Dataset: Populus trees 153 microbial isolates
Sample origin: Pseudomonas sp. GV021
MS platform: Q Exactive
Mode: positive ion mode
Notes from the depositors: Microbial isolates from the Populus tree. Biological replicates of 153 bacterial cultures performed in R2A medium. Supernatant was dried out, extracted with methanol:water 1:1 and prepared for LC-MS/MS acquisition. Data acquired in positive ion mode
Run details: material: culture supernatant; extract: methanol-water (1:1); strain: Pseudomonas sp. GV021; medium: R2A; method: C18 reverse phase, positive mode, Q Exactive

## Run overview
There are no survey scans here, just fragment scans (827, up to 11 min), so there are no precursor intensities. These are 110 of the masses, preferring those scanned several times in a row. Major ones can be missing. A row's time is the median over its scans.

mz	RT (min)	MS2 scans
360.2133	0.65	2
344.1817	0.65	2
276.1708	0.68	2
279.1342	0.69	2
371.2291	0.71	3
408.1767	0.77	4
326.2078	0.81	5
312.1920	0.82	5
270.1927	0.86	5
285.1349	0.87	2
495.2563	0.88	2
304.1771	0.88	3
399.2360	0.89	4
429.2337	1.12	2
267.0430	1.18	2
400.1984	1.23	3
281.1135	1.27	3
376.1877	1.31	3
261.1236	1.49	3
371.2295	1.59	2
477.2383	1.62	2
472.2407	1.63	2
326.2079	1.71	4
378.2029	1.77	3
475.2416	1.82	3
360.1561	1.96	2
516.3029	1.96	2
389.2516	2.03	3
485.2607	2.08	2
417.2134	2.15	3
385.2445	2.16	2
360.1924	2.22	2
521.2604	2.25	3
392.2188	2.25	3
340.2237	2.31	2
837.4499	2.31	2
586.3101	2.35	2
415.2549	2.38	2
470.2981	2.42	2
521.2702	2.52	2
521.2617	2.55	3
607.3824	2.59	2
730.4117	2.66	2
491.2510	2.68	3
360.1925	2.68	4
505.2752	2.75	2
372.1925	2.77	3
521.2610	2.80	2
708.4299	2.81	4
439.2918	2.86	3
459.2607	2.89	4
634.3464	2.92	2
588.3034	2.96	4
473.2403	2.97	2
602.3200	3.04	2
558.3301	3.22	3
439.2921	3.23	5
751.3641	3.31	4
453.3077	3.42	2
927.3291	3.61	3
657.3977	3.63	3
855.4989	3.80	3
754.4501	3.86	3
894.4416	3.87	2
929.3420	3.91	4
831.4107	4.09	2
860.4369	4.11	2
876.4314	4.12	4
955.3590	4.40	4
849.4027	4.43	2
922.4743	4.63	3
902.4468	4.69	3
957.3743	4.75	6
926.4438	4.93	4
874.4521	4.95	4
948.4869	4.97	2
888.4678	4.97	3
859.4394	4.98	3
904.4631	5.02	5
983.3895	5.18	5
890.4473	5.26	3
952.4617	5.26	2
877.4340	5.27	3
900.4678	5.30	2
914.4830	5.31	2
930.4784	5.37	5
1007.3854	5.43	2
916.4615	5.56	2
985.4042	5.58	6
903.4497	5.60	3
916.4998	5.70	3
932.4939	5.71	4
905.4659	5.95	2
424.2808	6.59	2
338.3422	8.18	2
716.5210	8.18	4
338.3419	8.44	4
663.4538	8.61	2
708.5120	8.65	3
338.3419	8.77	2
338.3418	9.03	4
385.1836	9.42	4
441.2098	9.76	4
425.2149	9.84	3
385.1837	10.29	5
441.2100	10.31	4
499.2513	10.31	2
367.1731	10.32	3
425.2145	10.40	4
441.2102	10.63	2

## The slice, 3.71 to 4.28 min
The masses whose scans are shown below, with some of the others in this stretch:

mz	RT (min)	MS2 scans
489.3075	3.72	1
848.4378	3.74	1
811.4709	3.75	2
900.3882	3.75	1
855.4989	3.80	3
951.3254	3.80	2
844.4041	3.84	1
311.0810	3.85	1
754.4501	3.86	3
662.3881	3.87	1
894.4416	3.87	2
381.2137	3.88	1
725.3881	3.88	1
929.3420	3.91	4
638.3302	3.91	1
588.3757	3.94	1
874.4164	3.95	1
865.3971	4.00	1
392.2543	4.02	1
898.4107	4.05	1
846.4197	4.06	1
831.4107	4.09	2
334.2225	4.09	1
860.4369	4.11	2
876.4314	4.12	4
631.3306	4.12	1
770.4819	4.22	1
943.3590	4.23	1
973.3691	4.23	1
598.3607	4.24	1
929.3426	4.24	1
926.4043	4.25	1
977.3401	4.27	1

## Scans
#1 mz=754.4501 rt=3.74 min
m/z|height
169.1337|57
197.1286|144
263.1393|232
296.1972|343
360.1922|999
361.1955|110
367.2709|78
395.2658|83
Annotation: Composition C39H60N7O8+; not identified further. Likely class: Polypeptides.
Peak formulas, by exact mass: 169.1337 = C9H17N2O+ | 197.1286 = C10H17N2O2+ | 263.1393 = C14H19N2O3+ | 296.1972 = C15H26N3O3+ | 367.2709 = C19H35N4O3+

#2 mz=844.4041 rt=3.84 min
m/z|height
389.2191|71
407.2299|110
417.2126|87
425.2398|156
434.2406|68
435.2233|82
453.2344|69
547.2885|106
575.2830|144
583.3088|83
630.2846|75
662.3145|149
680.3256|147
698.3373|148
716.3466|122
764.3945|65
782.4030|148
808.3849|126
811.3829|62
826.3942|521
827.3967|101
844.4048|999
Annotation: Neutral losses: H2O to 826.3942, 2 H2O to 808.3849. No formula scored well. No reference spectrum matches.

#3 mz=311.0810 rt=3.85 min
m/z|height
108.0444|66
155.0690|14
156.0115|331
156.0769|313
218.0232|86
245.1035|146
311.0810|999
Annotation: Neutral formula C12H14N4O4S ([M+H]+); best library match Sulfadimethoxine, SMILES COc1cc(NS(=O)(=O)c2ccc(N)cc2)nc(OC)n1.
Peak formulas, by exact mass: 108.0444 = C6H6NO+ | 156.0115 = C6H6NO2S+ (*S(=O)(=O)c1ccc(N)cc1) | 156.0769 = C6H10N3O2+ (*Nc1cc(OC)nc(OC)n1) | 218.0232 = C6H8N3O4S+ (*S(=O)(=O)Nc1cc(OC)nc(OC)n1) | 245.1035 = C12H13N4O2+ (loss of H2O2S) | 311.0810 = C12H15N4O4S+ (precursor)

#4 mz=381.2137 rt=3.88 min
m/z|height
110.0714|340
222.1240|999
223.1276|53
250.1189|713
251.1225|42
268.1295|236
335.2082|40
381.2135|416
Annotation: Likely formula C18H28N4O5 ([M+H]+, ion C18H29N4O5+). Likely class: Carboxylic acids and derivatives.
Peak formulas, by exact mass: 110.0714 = C5H8N3+ | 222.1240 = C11H16N3O2+ | 250.1189 = C12H16N3O3+ | 268.1295 = C12H18N3O4+ | 335.2082 = C17H27N4O3+ (loss of CH2O2) | 381.2135 = C18H29N4O5+ (precursor)

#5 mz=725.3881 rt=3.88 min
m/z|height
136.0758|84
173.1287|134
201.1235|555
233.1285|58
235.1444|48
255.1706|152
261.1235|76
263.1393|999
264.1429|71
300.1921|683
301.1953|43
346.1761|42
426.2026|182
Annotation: Likely formula C37H52N6O9 ([M+H]+, ion C37H53N6O9+). Likely class: Carboxylic acids and derivatives.
Possible structures for C37H52N6O9 [M+H]+ (probability): CC(C)CC(NC(=O)C(N)CO)C(=O)NC(C(=O)NC(Cc1ccc(O)cc1)C(=O)N1CCCC1C(=O)NC(Cc1ccccc1)C(=O)O)C(C)C (in silico): 0.10 | something else: 0.90
Peak formulas, by exact mass: 136.0758 = C8H10NO+ | 173.1287 = C8H17N2O2+ | 201.1235 = C9H17N2O3+ | 233.1285 = C13H17N2O2+ | 235.1444 = C13H19N2O2+ | 255.1706 = C13H23N2O3+ | 261.1235 = C14H17N2O3+ | 263.1393 = C14H19N2O3+ | 300.1921 = C14H26N3O4+ | 346.1761 = C18H24N3O4+ | 426.2026 = C23H28N3O5+

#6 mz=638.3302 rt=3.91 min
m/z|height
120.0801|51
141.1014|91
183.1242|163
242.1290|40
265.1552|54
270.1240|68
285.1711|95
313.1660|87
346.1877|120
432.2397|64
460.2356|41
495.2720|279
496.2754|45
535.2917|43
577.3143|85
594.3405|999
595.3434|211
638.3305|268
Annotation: Best ion formula, uncertain: C32H44N7O7+.
Peak formulas, by exact mass: 120.0801 = C8H10N+ | 183.1242 = C8H15N4O+ | 242.1290 = C14H16N3O+ | 265.1552 = C14H21N2O3+ | 270.1240 = C15H16N3O2+ | 285.1711 = C16H21N4O+ | 460.2356 = C26H30N5O3+ | 495.2720 = C26H35N6O4+ | 535.2917 = C30H39N4O5+ | 577.3143 = C31H41N6O5+ (loss of CH3NO2) | 594.3405 = C31H44N7O5+ (loss of CO2) | 638.3305 = C32H44N7O7+ (precursor)

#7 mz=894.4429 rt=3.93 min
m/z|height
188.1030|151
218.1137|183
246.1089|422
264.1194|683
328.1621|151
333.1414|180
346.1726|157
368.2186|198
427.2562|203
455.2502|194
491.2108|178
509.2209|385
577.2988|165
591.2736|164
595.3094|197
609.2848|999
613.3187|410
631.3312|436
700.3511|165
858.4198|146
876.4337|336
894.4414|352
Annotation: Neutral losses: H2O to 876.4337, 2 H2O to 858.4198. No formula scored well. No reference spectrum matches.

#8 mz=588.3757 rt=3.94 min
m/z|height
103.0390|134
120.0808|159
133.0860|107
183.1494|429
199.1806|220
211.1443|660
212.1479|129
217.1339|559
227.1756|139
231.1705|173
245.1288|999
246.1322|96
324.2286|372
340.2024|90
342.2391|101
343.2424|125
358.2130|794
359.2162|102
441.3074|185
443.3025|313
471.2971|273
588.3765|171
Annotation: Likely formula C31H49N5O6 ([M+H]+, ion C31H50N5O6+).
Possible structures for C31H49N5O6 [M+H]+ (probability): CCC(C)C(NC(=O)C(NC(=O)C1CCCN1C(=O)C(N)Cc1ccccc1)C(C)CC)C(=O)NC(C(=O)O)C(C)C: 0.15 | CCC(C)C(NC(=O)C1CCCN1C(=O)C(N)Cc1ccccc1)C(=O)NC(CC(C)C)C(=O)NC(C(=O)O)C(C)C: 0.04 | something else: 0.81
Peak formulas, by exact mass: 103.0390 = C4H7O3+ | 120.0808 = C8H10N+ | 183.1494 = C10H19N2O+ | 199.1806 = C11H23N2O+ | 211.1443 = C11H19N2O2+ | 217.1339 = C13H17N2O+ | 227.1756 = C12H23N2O2+ | 231.1705 = C11H23N2O3+ | 245.1288 = C14H17N2O2+ | 324.2286 = C17H30N3O3+ | 340.2024 = C20H26N3O2+ | 342.2391 = C17H32N3O4+ | 358.2130 = C20H28N3O3+ | 441.3074 = C22H41N4O5+ | 443.3025 = C25H39N4O3+ | 471.2971 = C26H39N4O4+ | 588.3765 = C31H50N5O6+ (precursor)

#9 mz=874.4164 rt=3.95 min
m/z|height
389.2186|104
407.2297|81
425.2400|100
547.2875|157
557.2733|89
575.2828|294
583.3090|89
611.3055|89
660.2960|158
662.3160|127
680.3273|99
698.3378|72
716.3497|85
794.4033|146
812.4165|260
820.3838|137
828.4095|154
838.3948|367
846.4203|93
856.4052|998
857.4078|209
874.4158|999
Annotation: Neutral losses: H2O to 856.4052, 2 H2O to 838.3948, CH2O2 to 828.4095, 3 H2O to 820.3838. No formula scored well. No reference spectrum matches.

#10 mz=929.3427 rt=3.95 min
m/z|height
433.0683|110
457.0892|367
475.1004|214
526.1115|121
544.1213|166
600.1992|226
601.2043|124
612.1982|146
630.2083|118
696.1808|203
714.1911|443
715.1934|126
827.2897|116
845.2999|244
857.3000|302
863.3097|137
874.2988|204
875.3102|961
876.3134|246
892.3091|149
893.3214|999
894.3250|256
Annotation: Neutral losses: 2 H2O to 893.3214, 3 H2O to 875.3102. No formula scored well. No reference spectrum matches.

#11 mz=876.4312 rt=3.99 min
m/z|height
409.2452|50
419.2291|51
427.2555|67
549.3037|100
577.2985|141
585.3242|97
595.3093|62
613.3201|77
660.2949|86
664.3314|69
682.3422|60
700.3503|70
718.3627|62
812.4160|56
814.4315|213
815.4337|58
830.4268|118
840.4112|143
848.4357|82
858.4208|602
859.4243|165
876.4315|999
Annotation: Neutral losses: H2O to 858.4208, CO to 848.4357, 2 H2O to 840.4112, CH2O2 to 830.4268. No formula scored well. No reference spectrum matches.

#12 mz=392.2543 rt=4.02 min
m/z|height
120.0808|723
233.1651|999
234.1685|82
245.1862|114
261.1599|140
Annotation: [M+H]+ of C21H33N3O4; a weak lead is Phe-Leu-Leu, CC(C)CC(NC(=O)C(CC(C)C)NC(=O)C(N)Cc1ccccc1)C(=O)O or something close to it. Likely class: Polypeptides.
Possible structures for C21H33N3O4 [M+H]+ (probability): Phe-Leu-Leu, CC(C)CC(NC(=O)C(CC(C)C)NC(=O)C(N)Cc1ccccc1)C(=O)O: 0.34 | Phe-Leu-Ile, CCC(C)C(NC(=O)C(CC(C)C)NC(=O)C(N)Cc1ccccc1)C(=O)O: 0.14 | Phe-Ile-Leu, CCC(C)C(NC(=O)C(N)Cc1ccccc1)C(=O)NC(CC(C)C)C(=O)O: 0.08 | Phe-Ile-Ile, CCC(C)C(NC(=O)C(NC(=O)C(N)Cc1ccccc1)C(C)CC)C(=O)O: 0.05 | something else: 0.39
Peak formulas, by exact mass: 120.0808 = C8H10N+ | 233.1651 = C14H21N2O+ | 245.1862 = C12H25N2O3+ | 261.1599 = C15H21N2O2+

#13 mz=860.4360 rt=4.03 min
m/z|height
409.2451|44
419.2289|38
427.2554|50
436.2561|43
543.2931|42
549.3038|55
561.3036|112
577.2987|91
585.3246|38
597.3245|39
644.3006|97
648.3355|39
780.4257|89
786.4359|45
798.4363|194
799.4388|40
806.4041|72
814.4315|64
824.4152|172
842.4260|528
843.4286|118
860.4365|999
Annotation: Neutral losses: H2O to 842.4260, 2 H2O to 824.4152, CH2O2 to 814.4315, 3 H2O to 806.4041. No formula scored well. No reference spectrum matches.

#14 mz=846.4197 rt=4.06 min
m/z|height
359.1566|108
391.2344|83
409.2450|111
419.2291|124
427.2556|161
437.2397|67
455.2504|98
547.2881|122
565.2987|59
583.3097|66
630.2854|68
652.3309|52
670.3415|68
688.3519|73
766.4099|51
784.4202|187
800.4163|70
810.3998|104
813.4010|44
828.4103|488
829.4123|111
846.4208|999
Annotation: Neutral losses: H2O to 828.4103, 2 H2O to 810.3998, CH2O2 to 800.4163. No formula scored well. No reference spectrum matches.

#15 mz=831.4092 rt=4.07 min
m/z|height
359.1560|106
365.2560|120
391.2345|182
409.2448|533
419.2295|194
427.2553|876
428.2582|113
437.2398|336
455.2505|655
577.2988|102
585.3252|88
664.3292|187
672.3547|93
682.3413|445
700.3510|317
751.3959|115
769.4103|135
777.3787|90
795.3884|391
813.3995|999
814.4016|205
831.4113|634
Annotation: Best ion formula, uncertain: C35H59N8O15+.
Peak formulas, by exact mass: 365.2560 = C19H33N4O3+ | 700.3510 = C30H50N7O12+ | 769.4103 = C34H57N8O12+ (loss of CH2O3) | 777.3787 = C35H53N8O12+ (loss of 3 H2O) | 795.3884 = C35H55N8O13+ (loss of 2 H2O) | 813.3995 = C35H57N8O14+ (loss of H2O) | 831.4113 = C35H59N8O15+ (precursor)

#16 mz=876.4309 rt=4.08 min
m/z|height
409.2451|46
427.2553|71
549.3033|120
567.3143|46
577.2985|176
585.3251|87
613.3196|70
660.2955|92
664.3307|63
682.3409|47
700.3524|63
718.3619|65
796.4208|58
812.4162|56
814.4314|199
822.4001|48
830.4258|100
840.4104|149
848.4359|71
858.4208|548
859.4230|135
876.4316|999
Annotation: Neutral losses: H2O to 858.4208, CO to 848.4359, 2 H2O to 840.4104, CH2O2 to 830.4258. No formula scored well. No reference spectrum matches.

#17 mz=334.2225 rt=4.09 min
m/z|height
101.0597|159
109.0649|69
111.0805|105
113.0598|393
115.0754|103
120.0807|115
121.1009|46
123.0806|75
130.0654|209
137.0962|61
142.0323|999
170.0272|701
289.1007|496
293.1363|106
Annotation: Composition C16H32NO6+; not identified further. Some main peaks are unassigned, so the spectrum may be mixed.

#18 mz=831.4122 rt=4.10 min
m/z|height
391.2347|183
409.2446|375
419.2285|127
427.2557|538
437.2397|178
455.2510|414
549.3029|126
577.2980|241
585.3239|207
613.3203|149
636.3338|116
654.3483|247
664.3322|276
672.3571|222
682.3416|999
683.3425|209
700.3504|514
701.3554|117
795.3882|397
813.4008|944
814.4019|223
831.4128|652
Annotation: Best ion formula, uncertain: C35H59N8O15+.
Peak formulas, by exact mass: 700.3504 = C30H50N7O12+ | 795.3882 = C35H55N8O13+ (loss of 2 H2O) | 813.4008 = C35H57N8O14+ (loss of H2O) | 831.4128 = C35H59N8O15+ (precursor)

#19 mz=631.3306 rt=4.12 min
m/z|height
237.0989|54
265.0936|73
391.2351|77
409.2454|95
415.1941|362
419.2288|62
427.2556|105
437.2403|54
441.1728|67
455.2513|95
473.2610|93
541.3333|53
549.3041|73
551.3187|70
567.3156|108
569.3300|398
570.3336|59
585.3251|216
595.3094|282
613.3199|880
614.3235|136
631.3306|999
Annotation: Neutral losses: H2O to 613.3199, 2 H2O to 595.3094, CH2O2 to 585.3251, CH2O2 + H2O to 567.3156. Candidate ion formulas, none certain: C36H44FN4O5+ 0.56. The first would be C36H43FN4O5 as [M+H]+. Assuming C36H44FN4O5+: assigned product ions: 613.3199 C36H42FN4O4+, 595.3094 C36H40FN4O3+, 585.3251 C35H42FN4O3+, 569.3300 C35H42FN4O2+, 567.3156 C35H40FN4O2+, 549.3041 C35H38FN4O+, 541.3333 C34H42FN4O+, 455.2513 C30H32FN2O+, 441.1728 C26H22FN4O2+, 437.2403 C30H30FN2+, 427.2556 C29H32FN2+, 419.2288 C21H31N4O5+, 415.1941 C25H24FN4O+, 409.2454 C20H33N4O5+. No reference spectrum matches.

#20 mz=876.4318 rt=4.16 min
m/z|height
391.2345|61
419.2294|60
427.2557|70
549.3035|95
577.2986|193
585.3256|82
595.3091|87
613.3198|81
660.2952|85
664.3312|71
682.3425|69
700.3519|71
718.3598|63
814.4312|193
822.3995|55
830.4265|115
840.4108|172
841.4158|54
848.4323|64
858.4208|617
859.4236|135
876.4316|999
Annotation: Neutral losses: H2O to 858.4208, 2 H2O to 840.4108, CH2O2 to 830.4265. No formula scored well. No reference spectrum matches.

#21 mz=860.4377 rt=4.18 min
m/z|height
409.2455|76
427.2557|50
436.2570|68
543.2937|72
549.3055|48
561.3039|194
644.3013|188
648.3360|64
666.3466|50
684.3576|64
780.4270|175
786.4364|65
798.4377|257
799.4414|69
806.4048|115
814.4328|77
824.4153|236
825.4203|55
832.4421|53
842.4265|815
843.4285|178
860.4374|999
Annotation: Neutral losses: H2O to 842.4265, 2 H2O to 824.4153, 3 H2O to 806.4048. No formula scored well. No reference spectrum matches.

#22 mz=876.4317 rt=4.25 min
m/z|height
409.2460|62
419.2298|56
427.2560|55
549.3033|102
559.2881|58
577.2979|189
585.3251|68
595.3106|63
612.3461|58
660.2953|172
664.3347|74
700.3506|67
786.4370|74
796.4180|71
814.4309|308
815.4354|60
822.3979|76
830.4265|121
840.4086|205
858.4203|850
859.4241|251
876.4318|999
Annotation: Neutral losses: H2O to 858.4203, 2 H2O to 840.4086, CH2O2 to 830.4265. No formula scored well. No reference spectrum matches.

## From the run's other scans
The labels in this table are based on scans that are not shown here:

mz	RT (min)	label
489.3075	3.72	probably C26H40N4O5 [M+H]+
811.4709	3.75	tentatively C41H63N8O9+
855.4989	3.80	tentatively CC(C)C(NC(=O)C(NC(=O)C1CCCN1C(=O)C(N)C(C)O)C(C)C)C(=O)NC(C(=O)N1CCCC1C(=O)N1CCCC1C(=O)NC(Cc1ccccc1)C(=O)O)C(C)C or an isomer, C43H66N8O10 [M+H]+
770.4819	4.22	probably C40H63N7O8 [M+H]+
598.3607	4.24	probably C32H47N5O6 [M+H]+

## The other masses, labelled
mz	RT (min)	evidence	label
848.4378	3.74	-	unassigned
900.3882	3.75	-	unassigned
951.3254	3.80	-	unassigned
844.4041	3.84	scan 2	unassigned
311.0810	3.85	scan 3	putatively Sulfadimethoxine, C12H14N4O4S [M+H]+, often an added standard
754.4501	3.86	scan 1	C39H60N7O8+
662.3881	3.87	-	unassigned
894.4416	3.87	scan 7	unassigned
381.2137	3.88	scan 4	probably C18H28N4O5 [M+H]+
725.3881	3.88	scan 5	probably C37H52N6O9 [M+H]+
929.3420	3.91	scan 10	unassigned
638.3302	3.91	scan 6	tentatively C32H44N7O7+
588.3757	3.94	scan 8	probably C31H49N5O6 [M+H]+
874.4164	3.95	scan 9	unassigned
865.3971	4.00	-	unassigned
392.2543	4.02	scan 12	tentatively Phe-Leu-Leu or an isomer, C21H33N3O4 [M+H]+
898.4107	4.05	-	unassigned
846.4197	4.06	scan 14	unassigned
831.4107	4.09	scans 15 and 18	tentatively C35H59N8O15+
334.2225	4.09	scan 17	probably C16H32NO6+ (the spectrum may be mixed)
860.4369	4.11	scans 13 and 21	unassigned
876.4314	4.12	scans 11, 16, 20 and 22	unassigned
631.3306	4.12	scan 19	unassigned
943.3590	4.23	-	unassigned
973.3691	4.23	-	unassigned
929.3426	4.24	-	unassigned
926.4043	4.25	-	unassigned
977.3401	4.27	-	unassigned